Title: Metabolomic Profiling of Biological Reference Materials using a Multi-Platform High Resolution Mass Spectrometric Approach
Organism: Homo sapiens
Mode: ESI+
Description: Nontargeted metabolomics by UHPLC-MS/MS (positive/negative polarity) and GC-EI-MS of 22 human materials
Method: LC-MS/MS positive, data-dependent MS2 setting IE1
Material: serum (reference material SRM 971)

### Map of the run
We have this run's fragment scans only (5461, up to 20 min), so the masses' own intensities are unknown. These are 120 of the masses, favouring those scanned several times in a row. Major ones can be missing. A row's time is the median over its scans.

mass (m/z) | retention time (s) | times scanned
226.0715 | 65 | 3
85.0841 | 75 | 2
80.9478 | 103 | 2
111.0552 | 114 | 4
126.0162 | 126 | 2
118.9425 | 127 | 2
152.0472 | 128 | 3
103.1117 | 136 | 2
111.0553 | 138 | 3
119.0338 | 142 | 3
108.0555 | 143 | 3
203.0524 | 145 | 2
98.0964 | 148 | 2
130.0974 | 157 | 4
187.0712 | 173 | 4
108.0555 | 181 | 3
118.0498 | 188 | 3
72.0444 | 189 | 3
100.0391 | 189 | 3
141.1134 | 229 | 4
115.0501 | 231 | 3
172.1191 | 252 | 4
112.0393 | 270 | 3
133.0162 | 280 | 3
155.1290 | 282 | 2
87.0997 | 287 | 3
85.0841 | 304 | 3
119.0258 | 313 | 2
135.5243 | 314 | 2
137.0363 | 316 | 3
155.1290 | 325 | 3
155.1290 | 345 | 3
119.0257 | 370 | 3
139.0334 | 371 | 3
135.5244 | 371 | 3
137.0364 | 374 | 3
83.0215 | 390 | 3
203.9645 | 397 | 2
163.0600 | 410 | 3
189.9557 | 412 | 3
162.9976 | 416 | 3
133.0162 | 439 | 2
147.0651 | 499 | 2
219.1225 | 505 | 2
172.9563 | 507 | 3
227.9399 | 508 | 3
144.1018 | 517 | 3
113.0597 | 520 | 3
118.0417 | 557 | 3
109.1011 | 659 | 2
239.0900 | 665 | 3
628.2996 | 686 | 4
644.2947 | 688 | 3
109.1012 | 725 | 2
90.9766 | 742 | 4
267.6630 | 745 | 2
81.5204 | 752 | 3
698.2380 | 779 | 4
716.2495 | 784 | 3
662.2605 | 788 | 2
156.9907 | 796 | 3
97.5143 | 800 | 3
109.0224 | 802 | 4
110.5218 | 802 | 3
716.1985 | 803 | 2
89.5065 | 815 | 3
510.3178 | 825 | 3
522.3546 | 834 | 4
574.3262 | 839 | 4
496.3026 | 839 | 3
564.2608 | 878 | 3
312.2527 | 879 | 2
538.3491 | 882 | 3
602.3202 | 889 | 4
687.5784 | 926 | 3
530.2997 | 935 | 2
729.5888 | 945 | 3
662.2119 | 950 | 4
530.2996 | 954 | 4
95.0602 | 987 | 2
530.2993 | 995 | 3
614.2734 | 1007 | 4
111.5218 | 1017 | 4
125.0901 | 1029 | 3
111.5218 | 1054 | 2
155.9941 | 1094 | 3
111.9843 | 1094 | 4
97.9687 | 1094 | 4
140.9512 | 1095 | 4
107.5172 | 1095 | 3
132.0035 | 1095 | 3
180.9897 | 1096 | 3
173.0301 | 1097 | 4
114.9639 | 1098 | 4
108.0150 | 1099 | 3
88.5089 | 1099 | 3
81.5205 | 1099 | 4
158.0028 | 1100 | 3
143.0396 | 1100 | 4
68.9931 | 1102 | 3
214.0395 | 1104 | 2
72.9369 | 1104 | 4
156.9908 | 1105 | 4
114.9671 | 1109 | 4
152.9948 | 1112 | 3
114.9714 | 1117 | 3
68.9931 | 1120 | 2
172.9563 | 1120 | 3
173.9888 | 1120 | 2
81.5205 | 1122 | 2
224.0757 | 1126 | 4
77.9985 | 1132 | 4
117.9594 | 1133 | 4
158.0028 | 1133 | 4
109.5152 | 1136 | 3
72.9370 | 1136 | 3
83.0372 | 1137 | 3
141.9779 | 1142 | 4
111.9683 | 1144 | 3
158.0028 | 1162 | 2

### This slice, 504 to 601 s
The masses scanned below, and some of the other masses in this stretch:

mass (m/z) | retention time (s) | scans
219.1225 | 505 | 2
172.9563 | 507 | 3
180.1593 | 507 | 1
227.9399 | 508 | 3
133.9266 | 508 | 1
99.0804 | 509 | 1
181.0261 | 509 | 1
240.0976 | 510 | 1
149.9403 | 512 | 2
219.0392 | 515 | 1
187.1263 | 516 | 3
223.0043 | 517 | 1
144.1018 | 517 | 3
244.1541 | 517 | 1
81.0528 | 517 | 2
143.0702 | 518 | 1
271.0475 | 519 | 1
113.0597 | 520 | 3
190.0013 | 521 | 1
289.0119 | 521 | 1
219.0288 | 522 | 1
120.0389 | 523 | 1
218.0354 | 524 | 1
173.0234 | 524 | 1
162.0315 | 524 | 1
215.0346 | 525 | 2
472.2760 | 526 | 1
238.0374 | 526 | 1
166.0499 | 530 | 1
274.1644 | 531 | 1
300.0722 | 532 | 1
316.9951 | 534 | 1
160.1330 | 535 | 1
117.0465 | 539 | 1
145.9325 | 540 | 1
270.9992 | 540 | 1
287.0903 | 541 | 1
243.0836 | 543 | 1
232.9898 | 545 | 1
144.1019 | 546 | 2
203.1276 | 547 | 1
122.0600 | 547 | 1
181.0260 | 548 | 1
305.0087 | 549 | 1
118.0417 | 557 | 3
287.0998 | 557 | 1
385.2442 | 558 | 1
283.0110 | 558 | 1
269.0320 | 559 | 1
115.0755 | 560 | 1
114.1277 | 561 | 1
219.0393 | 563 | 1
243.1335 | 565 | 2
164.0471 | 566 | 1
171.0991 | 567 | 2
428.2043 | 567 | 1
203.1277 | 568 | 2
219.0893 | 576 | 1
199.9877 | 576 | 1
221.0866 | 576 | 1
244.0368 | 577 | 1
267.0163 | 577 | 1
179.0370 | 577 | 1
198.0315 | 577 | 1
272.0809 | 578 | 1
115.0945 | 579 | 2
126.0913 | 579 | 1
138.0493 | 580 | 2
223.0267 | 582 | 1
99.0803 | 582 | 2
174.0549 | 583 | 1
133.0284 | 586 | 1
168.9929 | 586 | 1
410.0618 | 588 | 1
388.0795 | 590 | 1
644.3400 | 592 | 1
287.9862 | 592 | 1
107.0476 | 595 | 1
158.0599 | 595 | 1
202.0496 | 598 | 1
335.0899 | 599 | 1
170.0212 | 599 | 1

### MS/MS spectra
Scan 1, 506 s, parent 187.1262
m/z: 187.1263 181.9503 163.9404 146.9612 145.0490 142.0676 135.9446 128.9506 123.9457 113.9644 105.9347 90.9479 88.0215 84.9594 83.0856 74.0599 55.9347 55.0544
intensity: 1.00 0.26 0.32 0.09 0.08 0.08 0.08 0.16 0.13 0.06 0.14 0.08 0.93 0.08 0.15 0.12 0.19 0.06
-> Composition C9H19N2S+; not identified further. This scan alone may not settle the call.

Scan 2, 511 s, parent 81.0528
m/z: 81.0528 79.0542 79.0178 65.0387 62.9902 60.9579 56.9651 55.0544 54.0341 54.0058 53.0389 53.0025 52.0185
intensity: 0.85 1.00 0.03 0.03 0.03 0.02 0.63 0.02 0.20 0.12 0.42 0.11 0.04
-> Formula: undetermined. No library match.

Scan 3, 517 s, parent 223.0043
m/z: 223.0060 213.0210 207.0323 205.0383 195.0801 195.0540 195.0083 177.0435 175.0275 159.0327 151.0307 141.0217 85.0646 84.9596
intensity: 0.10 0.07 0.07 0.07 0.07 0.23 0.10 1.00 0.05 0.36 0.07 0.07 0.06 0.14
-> Reads as metal adduct ion. Estimated probability 0.66.

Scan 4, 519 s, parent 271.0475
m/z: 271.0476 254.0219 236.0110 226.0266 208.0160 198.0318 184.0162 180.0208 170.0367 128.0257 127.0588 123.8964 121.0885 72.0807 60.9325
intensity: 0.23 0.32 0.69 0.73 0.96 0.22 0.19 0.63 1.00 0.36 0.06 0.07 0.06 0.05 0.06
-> C11H12ClN2O4+; most likely C11H11ClN2O4 as [M+H]+. No structure assigned. Estimated probability 0.98. Class: Organooxygen compounds.
Chance of each structure for C11H11ClN2O4 [M+H]+: NC(CC(=O)c1ccc(Cl)cc1NC=O)C(=O)O (in silico) (0.19) | other (0.81)
Fragment ions: 271.0476 C11H12ClN2O4+ (precursor) | 254.0219 C11H9ClNO4+ (NH3 lost) | 236.0110 C11H7ClNO3+ (H2O + NH3 lost) | 226.0266 C10H9ClNO3+ (CH3NO lost) | 208.0160 C10H7ClNO2+ (CH5NO2 lost) | 198.0318 C9H9ClNO2+ (C2H3NO2 lost) | 184.0162 C8H7ClNO2+ (C3H5NO2 lost) | 180.0208 C9H7ClNO+ (C2H5NO3 lost) | 170.0367 C8H9ClNO+ | 128.0257 C6H7ClN+

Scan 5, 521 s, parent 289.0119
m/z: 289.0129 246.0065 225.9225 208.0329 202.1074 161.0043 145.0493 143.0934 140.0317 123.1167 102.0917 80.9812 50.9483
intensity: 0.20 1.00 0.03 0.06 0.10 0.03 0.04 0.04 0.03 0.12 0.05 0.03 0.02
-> Losses from the precursor: HNCO to 246.0065. Candidate ion formulas, none certain: C9H9N2O7S+ 0.29. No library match.

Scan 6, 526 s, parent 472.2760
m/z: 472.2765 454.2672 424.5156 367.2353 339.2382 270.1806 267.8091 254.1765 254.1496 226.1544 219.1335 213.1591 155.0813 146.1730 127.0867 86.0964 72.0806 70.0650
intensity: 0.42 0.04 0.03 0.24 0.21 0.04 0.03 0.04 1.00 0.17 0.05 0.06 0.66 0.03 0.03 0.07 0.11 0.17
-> C21H38N5O7+; most likely C21H37N5O7 as [M+H]+. No structure assigned. Estimated probability 0.99.
Chance of each structure for C21H37N5O7 [M+H]+: CCC(C)C(NC(=O)C(NC(=O)CNC(=O)C1CCCN1)C(C)C)C(=O)NC(CO)C(=O)O (in silico) (0.10) | CC(C)CC(NC(=O)C(NC(=O)CNC(=O)C1CCCN1)C(C)C)C(=O)NC(CO)C(=O)O (in silico) (0.04) | other (0.86)
Fragment ions: 472.2765 C21H38N5O7+ (precursor) | 254.1496 C12H20N3O3+ | 226.1544 C11H20N3O2+ | 219.1335 C9H19N2O4+ | 213.1591 C11H21N2O2+ | 155.0813 C7H11N2O2+ | 86.0964 C5H12N+ | 72.0806 C4H10N+ | 70.0650 C4H8N+

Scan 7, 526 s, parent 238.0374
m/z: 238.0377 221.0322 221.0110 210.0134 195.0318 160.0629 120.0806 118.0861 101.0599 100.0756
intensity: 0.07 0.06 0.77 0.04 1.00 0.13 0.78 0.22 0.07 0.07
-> C10H9ClN3O2+; most likely C10H8ClN3O2 as [M+H]+. No structure assigned. Estimated probability 0.71.
Chance of each structure for C10H8ClN3O2 [M+H]+: NC(=O)Nc1c[nH]c2cc(Cl)ccc2c1=O (in silico) (0.11) | (8-chloro-4-oxo-1H-quinolin-3-yl)urea, NC(=O)Nc1c[nH]c2c(Cl)cccc2c1=O (0.03) | other (0.86)
Fragment ions: 238.0377 C10H9ClN3O2+ (precursor) | 221.0110 C10H6ClN2O2+ (NH3 lost) | 195.0318 C9H8ClN2O+ (HNCO lost) | 160.0629 C9H8N2O+•

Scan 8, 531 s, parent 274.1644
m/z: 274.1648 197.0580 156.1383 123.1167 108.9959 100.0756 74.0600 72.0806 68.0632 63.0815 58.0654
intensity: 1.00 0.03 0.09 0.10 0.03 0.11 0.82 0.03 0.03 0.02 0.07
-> C13H24NO5+; most likely C13H23NO5 as [M+H]+. No structure assigned. Estimated probability 0.99. Class: Piperidines.
Chance of each structure for C13H23NO5 [M+H]+: CC1(C)CC(OC(=O)CCC(=O)O)CC(C)(C)N1O (0.42) | CC(C(=O)O)C(=O)OC1CC(C)(C)N(O)C(C)(C)C1 (0.17) | CC1(C)CCC(OC(=O)CCC(=O)O)C(C)(C)N1O (0.06) | 1-O-ethyl 2-O-(1-hydroxy-2,2,6,6-tetramethylpiperidin-4-yl), CCOC(=O)C(=O)OC1CC(C)(C)N(O)C(C)(C)C1 (0.05) | CC1(C)C(O)CCN(OC(=O)CCC(=O)O)C1(C)C (0.05) | other (0.25)
Fragment ions: 274.1648 C13H24NO5+ (precursor) | 156.1383 C9H18NO+ | 123.1167 C9H15+ | 100.0756 C5H10NO+ | 74.0600 C3H8NO+ | 58.0654 C3H8N+

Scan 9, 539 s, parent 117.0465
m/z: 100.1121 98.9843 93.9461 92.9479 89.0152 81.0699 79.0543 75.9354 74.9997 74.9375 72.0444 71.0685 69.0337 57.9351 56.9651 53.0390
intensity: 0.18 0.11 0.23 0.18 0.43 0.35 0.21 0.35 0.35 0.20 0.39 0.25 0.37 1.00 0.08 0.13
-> Losses from the precursor: C2H4 to 89.0152, HCl to 81.0699, C3H6 to 74.9997. By mass alone: 81.0699 C6H9+, 53.0390 C4H5+. Formula: undetermined. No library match.

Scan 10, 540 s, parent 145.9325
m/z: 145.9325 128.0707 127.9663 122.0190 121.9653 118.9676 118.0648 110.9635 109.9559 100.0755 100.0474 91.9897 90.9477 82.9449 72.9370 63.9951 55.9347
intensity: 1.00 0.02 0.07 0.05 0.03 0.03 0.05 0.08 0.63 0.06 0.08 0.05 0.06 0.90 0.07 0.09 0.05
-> C2H3Cl3N+; most likely C2H2Cl3N as [M+H]+. No structure assigned. Estimated probability 0.86.
Chance of each structure for C2H2Cl3N [M+H]+: 2,2-dichloroethanimidoyl chloride, N=C(Cl)C(Cl)Cl (0.49) | N-(dichloromethyl)methanimidoyl chloride, ClC=NC(Cl)Cl (0.10) | 2,2,2-trichloroethanimine, N=CC(Cl)(Cl)Cl (0.05) | other (0.36)
Fragment ions: 145.9325 C2H3Cl3N+ (precursor) | 109.9559 C2H2Cl2N+ (HCl lost) | 82.9449 CHCl2+ (CH2ClN lost) | 63.9951 CH3ClN+ (CCl2 lost)

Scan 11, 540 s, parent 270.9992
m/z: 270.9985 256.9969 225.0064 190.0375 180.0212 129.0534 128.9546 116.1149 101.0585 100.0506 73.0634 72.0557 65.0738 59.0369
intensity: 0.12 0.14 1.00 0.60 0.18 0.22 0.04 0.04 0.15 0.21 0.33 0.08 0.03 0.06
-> Formula: undetermined. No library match.

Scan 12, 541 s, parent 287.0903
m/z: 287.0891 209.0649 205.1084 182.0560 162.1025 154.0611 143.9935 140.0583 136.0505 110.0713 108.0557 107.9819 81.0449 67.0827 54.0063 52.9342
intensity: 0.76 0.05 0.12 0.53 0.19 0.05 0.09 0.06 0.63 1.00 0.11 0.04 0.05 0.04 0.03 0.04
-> By mass alone: 162.1025 C9H12N3+, 154.0611 C6H8N3O2+, 110.0713 C5H8N3+, 108.0557 C5H6N3+, 81.0449 C4H5N2+. Candidate ion formulas, none certain: C11H16ClN4O3+ 0.09. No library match.

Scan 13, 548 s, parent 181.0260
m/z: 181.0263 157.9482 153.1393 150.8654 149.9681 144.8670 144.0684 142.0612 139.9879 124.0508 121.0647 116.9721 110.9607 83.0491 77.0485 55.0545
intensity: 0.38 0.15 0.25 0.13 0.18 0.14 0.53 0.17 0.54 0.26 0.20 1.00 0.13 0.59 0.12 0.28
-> Losses from the precursor: H3PO4 to 83.0491. By mass alone: 83.0491 C5H7O+, 55.0545 C4H7+. Formula: undetermined. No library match.

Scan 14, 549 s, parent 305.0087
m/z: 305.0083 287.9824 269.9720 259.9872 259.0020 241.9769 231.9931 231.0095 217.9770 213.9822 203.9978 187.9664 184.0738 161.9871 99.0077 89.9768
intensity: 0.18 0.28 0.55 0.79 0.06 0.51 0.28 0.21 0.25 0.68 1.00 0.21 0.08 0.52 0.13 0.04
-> C11H11Cl2N2O4+; most likely C11H10Cl2N2O4 as [M+H]+. No structure assigned. Estimated probability 0.98.
Fragment ions: 305.0083 C11H11Cl2N2O4+ (precursor) | 287.9824 C11H8Cl2NO4+ (NH3 lost) | 269.9720 C11H6Cl2NO3+ (H2O + NH3 lost) | 259.9872 C10H8Cl2NO3+ (CH3NO lost) | 241.9769 C10H6Cl2NO2+ (CH5NO2 lost) | 231.9931 C9H8Cl2NO2+ (C2H3NO2 lost) | 231.0095 C9H9Cl2N2O+ (C2H2O3 lost) | 217.9770 C8H6Cl2NO2+ (C3H5NO2 lost) | 213.9822 C9H6Cl2NO+ (C2H5NO3 lost) | 203.9978 C8H8Cl2NO+ | 187.9664 C7H4Cl2NO+ | 161.9871 C6H6Cl2N+ | 99.0077 C4H3O3+

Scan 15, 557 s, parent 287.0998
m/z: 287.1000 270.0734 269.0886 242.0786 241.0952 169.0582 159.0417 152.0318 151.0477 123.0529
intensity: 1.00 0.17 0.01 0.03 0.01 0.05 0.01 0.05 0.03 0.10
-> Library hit: Phenylacetylglutamine; C13H16N2O4; [M+Na]+; N=C(O)CCC(N=C(O)Cc1ccccc1)C(=O)O.
Fragment ions: 287.1000 C13H16N2NaO4+ (precursor) | 270.0734 C13H13NNaO4+ (NH3 lost) | 169.0582 C5H10N2NaO3+ | 152.0318 C5H7NNaO3+ | 151.0477 C5H8N2NaO2+ | 123.0529 C4H8N2NaO+

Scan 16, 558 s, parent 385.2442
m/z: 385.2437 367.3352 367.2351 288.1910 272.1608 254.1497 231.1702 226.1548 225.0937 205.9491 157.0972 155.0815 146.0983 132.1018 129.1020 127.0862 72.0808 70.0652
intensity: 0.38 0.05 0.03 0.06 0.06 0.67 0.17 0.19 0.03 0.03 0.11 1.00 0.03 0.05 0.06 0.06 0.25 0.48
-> C18H33N4O5+; most likely C18H32N4O5 as [M+H]+. No structure assigned. Estimated probability 0.98. Class: Polypeptides.
Chance of each structure for C18H32N4O5 [M+H]+: CC(C)CC(NC(=O)C(NC(=O)CNC(=O)C1CCCN1)C(C)C)C(=O)O (in silico) (0.10) | CCC(C)C(NC(=O)C(NC(=O)CNC(=O)C1CCCN1)C(C)C)C(=O)O (in silico) (0.07) | other (0.83)
Fragment ions: 385.2437 C18H33N4O5+ (precursor) | 288.1910 C13H26N3O4+ (C5H7NO lost) | 272.1608 C12H22N3O4+ | 254.1497 C12H20N3O3+ | 231.1702 C11H23N2O3+ | 226.1548 C11H20N3O2+ | 157.0972 C7H13N2O2+ | 155.0815 C7H11N2O2+ | 132.1018 C6H14NO2+ | 129.1020 C6H13N2O+ | 127.0862 C6H11N2O+ | 72.0808 C4H10N+ | 70.0652 C4H8N+

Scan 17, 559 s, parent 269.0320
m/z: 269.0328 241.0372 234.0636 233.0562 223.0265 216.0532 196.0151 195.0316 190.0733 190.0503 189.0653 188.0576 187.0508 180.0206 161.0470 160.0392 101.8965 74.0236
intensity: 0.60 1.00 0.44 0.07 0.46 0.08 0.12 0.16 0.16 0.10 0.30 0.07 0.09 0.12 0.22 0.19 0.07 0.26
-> Composition C11H10ClN2O4+; not identified further. Estimated probability 0.99.
Fragment ions: 269.0328 C11H10ClN2O4+ (precursor) | 241.0372 C10H10ClN2O3+ (CO lost) | 234.0636 C11H10N2O4+• | 233.0562 C11H9N2O4+ (HCl lost) | 223.0265 C10H8ClN2O2+ (CH2O2 lost) | 196.0151 C9H7ClNO2+ (C2H3NO2 lost) | 195.0316 C9H8ClN2O+ (C2H2O3 lost) | 190.0733 C10H10N2O2+• | 190.0503 C10H8NO3+ (CH2ClNO lost) | 189.0653 C10H9N2O2+ (CHClO2 lost) | 187.0508 C10H7N2O2+ (CH3ClO2 lost) | 180.0206 C9H7ClNO+ (C2H3NO3 lost) | 160.0392 C9H6NO2+ | 74.0236 C2H4NO2+

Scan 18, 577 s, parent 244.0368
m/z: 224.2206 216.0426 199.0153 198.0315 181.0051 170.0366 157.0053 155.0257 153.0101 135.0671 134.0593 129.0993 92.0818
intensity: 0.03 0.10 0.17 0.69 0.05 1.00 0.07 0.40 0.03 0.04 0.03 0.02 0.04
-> C10H11ClNO4+; most likely C10H10ClNO4 as [M+H]+. No structure assigned. Estimated probability 0.97. Class: Carboxylic acids and derivatives.
Chance of each structure for C10H10ClNO4 [M+H]+: 3-(3-chloro-4-hydroxyphenyl)-2-formamidopropanoic acid, O=CNC(Cc1ccc(O)c(Cl)c1)C(=O)O (in silico) (0.19) | other (0.81)
Fragment ions: 216.0426 C9H11ClNO3+ (CO lost) | 199.0153 C9H8ClO3+ (CH3NO lost) | 198.0315 C9H9ClNO2+ (CH2O2 lost) | 181.0051 C9H6ClO2+ (CH5NO2 lost) | 170.0366 C8H9ClNO+ (C2H2O3 lost) | 157.0053 C7H6ClO2+ (C3H5NO2 lost) | 155.0257 C8H8ClO+ (C2H3NO3 lost)

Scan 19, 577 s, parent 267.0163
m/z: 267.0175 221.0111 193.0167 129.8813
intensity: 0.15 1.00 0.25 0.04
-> C11H8ClN2O4+; most likely C11H7ClN2O4 as [M+H]+. No structure assigned. Estimated probability 0.85.
Fragment ions: 267.0175 C11H8ClN2O4+ (precursor) | 221.0111 C10H6ClN2O2+ (CH2O2 lost) | 193.0167 C9H6ClN2O+ (C2H2O3 lost)

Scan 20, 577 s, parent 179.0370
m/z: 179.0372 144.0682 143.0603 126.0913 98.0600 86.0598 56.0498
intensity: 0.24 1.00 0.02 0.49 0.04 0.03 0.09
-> Composition C9H8ClN2+; not identified further. Estimated probability 0.91.
Chance of each structure for C9H7ClN2 [M+H]+: 5-chloroquinolin-8-amine, Nc1ccc(Cl)c2cccnc12 (0.13) | other (0.87)
Fragment ions: 179.0372 C9H8ClN2+ (precursor) | 144.0682 C9H8N2+• | 56.0498 C3H6N+

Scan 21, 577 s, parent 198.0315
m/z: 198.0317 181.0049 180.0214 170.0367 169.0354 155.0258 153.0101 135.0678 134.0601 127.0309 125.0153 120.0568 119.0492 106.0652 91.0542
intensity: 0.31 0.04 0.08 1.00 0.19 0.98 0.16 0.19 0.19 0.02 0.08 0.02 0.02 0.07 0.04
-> Composition C9H9ClNO2+; not identified further. Estimated probability 1.00.
Fragment ions: 198.0317 C9H9ClNO2+ (precursor) | 180.0214 C9H7ClNO+ (H2O lost) | 170.0367 C8H9ClNO+ (CO lost) | 155.0258 C8H8ClO+ (HNCO lost) | 153.0101 C8H6ClO+ (CH3NO lost) | 135.0678 C8H9NO+• | 134.0601 C8H8NO+ (CHClO lost) | 125.0153 C7H6Cl+ (C2H3NO2 lost) | 106.0652 C7H8N+ (C2HClO2 lost)

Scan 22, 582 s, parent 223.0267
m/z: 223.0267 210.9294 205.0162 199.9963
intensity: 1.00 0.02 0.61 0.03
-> C10H8ClN2O2+; most likely C10H7ClN2O2 as [M+H]+. No structure assigned. Estimated probability 0.90.
Fragment ions: 223.0267 C10H8ClN2O2+ (precursor) | 205.0162 C10H6ClN2O+ (H2O lost)

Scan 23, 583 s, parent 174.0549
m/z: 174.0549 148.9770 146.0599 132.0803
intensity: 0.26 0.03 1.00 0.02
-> Composition C10H8NO2+; not identified further. Estimated probability 1.00.
Chance of each structure: (2-oxo-2,3-dihydro-1H-indol-3-yl)acetic acid, O=C(O)CC1C(O)=Nc2ccccc21 as [M+H-H2O]+ (0.26) | N-Phenylmaleimide, O=C1C=CC(=O)N1c1ccccc1 as [M+H]+ (0.04) | other (0.70)
Fragment ions: 174.0549 C10H8NO2+ (precursor) | 146.0599 C9H8NO+ (CO lost)

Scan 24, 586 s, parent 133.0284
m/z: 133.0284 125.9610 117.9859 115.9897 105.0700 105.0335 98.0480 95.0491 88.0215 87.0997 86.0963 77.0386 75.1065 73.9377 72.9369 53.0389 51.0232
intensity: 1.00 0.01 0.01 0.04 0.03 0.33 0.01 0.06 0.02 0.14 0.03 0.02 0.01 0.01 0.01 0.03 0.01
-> Tentative composition C8H5O2+. Estimated probability 0.87.
Fragment ions: 133.0284 C8H5O2+ (precursor) | 105.0335 C7H5O+ (CO lost) | 77.0386 C6H5+ (C2O2 lost)

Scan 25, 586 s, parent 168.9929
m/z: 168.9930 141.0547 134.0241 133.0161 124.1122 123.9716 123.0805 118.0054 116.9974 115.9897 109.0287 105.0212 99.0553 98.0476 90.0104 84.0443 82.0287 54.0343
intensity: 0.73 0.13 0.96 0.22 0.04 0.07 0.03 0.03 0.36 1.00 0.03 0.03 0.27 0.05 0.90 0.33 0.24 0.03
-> Composition C5H6NaO3S+; not identified further. Another ion of the same compound would help confirm this. Much of the strong signal is not assigned to this ion.

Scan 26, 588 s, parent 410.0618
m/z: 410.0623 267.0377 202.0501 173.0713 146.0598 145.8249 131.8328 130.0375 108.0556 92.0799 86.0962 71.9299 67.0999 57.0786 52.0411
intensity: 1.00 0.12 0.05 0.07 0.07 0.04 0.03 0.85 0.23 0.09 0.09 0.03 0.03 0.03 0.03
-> By mass alone: 108.0556 C5H6N3+, 86.0962 C5H12N+. Candidate ion formulas, none certain: C19H12N3O8+ 0.63. The first would be C19H11N3O8 as [M+H]+. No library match.

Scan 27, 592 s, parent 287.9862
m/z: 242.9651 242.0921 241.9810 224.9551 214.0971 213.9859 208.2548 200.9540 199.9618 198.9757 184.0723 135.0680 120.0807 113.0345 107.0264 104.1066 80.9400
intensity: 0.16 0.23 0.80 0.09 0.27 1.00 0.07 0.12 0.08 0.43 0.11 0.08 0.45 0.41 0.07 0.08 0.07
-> C10H11BrNO4+; most likely C10H10BrNO4 as [M+H]+. No structure assigned. Estimated probability 0.97. Class: Carboxylic acids and derivatives.
Chance of each structure for C10H10BrNO4 [M+H]+: O=CNC(Cc1ccc(O)c(Br)c1)C(=O)O (in silico) (0.16) | other (0.84)
Fragment ions: 242.9651 C9H8BrO3+ (CH3NO lost) | 241.9810 C9H9BrNO2+ (CH2O2 lost) | 224.9551 C9H6BrO2+ (CH5NO2 lost) | 213.9859 C8H9BrNO+ (C2H2O3 lost) | 200.9540 C7H6BrO2+ (C3H5NO2 lost) | 198.9757 C8H8BrO+ (C2H3NO3 lost) | 120.0807 C8H10N+

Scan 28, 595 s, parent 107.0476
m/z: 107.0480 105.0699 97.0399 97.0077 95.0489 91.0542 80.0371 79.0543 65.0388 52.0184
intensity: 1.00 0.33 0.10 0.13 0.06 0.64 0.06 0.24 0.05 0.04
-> By mass alone: 91.0542 C7H7+, 79.0543 C6H7+, 65.0388 C5H5+, 52.0184 C3H2N+. Formula: undetermined. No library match.

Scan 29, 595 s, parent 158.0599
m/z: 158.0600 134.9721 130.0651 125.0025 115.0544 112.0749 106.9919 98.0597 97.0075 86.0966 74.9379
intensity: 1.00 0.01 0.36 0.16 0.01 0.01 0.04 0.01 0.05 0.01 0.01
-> Composition C10H8NO+; not identified further. Estimated probability 0.99. Class: Indoles and derivatives.
Fragment ions: 158.0600 C10H8NO+ (precursor) | 130.0651 C9H8N+ (CO lost)

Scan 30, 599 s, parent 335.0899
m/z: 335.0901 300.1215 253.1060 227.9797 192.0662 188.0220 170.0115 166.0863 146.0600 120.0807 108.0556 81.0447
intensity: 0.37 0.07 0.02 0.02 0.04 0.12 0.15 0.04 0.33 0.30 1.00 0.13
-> Tentative composition C15H16ClN4O3+. Estimated probability 0.61.
Fragment ions: 335.0901 C15H16ClN4O3+ (precursor) | 188.0220 C6H7ClN3O2+ | 170.0115 C6H5ClN3O+ | 146.0600 C9H8NO+ | 120.0807 C8H10N+ | 108.0556 C5H6N3+ | 81.0447 C4H5N2+

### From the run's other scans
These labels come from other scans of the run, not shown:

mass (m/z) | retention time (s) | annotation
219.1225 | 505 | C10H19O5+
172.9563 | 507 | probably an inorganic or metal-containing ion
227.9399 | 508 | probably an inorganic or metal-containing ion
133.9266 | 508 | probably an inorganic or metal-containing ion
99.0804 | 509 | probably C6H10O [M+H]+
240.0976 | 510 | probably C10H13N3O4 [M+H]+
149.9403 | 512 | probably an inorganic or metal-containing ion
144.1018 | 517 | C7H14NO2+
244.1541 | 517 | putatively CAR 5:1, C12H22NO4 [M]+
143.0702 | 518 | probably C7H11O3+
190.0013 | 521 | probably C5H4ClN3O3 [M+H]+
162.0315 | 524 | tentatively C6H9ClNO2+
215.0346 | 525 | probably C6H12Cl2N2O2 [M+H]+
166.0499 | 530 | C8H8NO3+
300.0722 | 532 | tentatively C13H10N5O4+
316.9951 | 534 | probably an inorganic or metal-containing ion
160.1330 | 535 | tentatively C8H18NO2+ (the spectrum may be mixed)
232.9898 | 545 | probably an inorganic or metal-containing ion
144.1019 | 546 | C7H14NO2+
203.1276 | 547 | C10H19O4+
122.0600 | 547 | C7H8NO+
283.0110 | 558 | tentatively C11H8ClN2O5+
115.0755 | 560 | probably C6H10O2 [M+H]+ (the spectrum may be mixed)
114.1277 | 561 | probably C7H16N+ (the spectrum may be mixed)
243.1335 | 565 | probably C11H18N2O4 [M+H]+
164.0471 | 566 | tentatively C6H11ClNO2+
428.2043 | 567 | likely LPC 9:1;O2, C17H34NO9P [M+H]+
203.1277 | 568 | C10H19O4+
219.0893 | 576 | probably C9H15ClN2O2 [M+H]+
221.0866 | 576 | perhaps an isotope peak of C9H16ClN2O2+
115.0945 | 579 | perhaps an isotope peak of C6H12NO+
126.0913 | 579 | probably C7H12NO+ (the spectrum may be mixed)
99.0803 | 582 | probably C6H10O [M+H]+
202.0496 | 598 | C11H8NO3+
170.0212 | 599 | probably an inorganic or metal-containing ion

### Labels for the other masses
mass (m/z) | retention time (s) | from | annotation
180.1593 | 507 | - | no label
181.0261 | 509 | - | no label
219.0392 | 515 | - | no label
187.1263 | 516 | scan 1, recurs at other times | probably C9H19N2S+ (perhaps background, or a peak's tail)
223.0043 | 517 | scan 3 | probably a metal adduct ion
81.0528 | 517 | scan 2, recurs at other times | no label (perhaps background, or a peak's tail)
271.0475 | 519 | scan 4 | probably C11H11ClN2O4 [M+H]+
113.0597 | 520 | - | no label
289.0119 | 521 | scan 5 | no label
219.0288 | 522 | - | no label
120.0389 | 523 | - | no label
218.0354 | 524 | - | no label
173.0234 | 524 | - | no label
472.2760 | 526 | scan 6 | probably C21H37N5O7 [M+H]+
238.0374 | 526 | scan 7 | probably C10H8ClN3O2 [M+H]+
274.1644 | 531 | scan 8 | probably C13H23NO5 [M+H]+
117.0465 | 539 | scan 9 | no label
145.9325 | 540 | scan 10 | probably C2H2Cl3N [M+H]+
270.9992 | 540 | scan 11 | no label
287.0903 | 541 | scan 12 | no label
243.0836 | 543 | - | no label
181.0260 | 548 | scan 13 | no label
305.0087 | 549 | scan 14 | probably C11H10Cl2N2O4 [M+H]+
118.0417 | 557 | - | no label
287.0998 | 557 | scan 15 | putatively Phenylacetylglutamine, C13H16N2O4 [M+Na]+
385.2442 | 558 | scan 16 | probably C18H32N4O5 [M+H]+
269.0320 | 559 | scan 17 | C11H10ClN2O4+
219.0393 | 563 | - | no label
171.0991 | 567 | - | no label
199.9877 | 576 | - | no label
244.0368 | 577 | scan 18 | probably C10H10ClNO4 [M+H]+
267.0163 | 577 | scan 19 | probably C11H7ClN2O4 [M+H]+
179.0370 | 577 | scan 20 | C9H8ClN2+
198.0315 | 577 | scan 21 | C9H9ClNO2+
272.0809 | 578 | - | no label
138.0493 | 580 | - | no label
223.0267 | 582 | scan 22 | probably C10H7ClN2O2 [M+H]+
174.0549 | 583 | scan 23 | C10H8NO2+
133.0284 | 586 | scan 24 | tentatively C8H5O2+
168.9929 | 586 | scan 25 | probably C5H6NaO3S+ (the spectrum may be mixed)
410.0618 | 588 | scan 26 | no label
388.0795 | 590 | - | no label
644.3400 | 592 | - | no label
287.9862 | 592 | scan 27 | probably C10H10BrNO4 [M+H]+
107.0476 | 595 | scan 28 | no label
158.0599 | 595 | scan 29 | C10H8NO+
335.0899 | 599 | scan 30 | tentatively C15H16ClN4O3+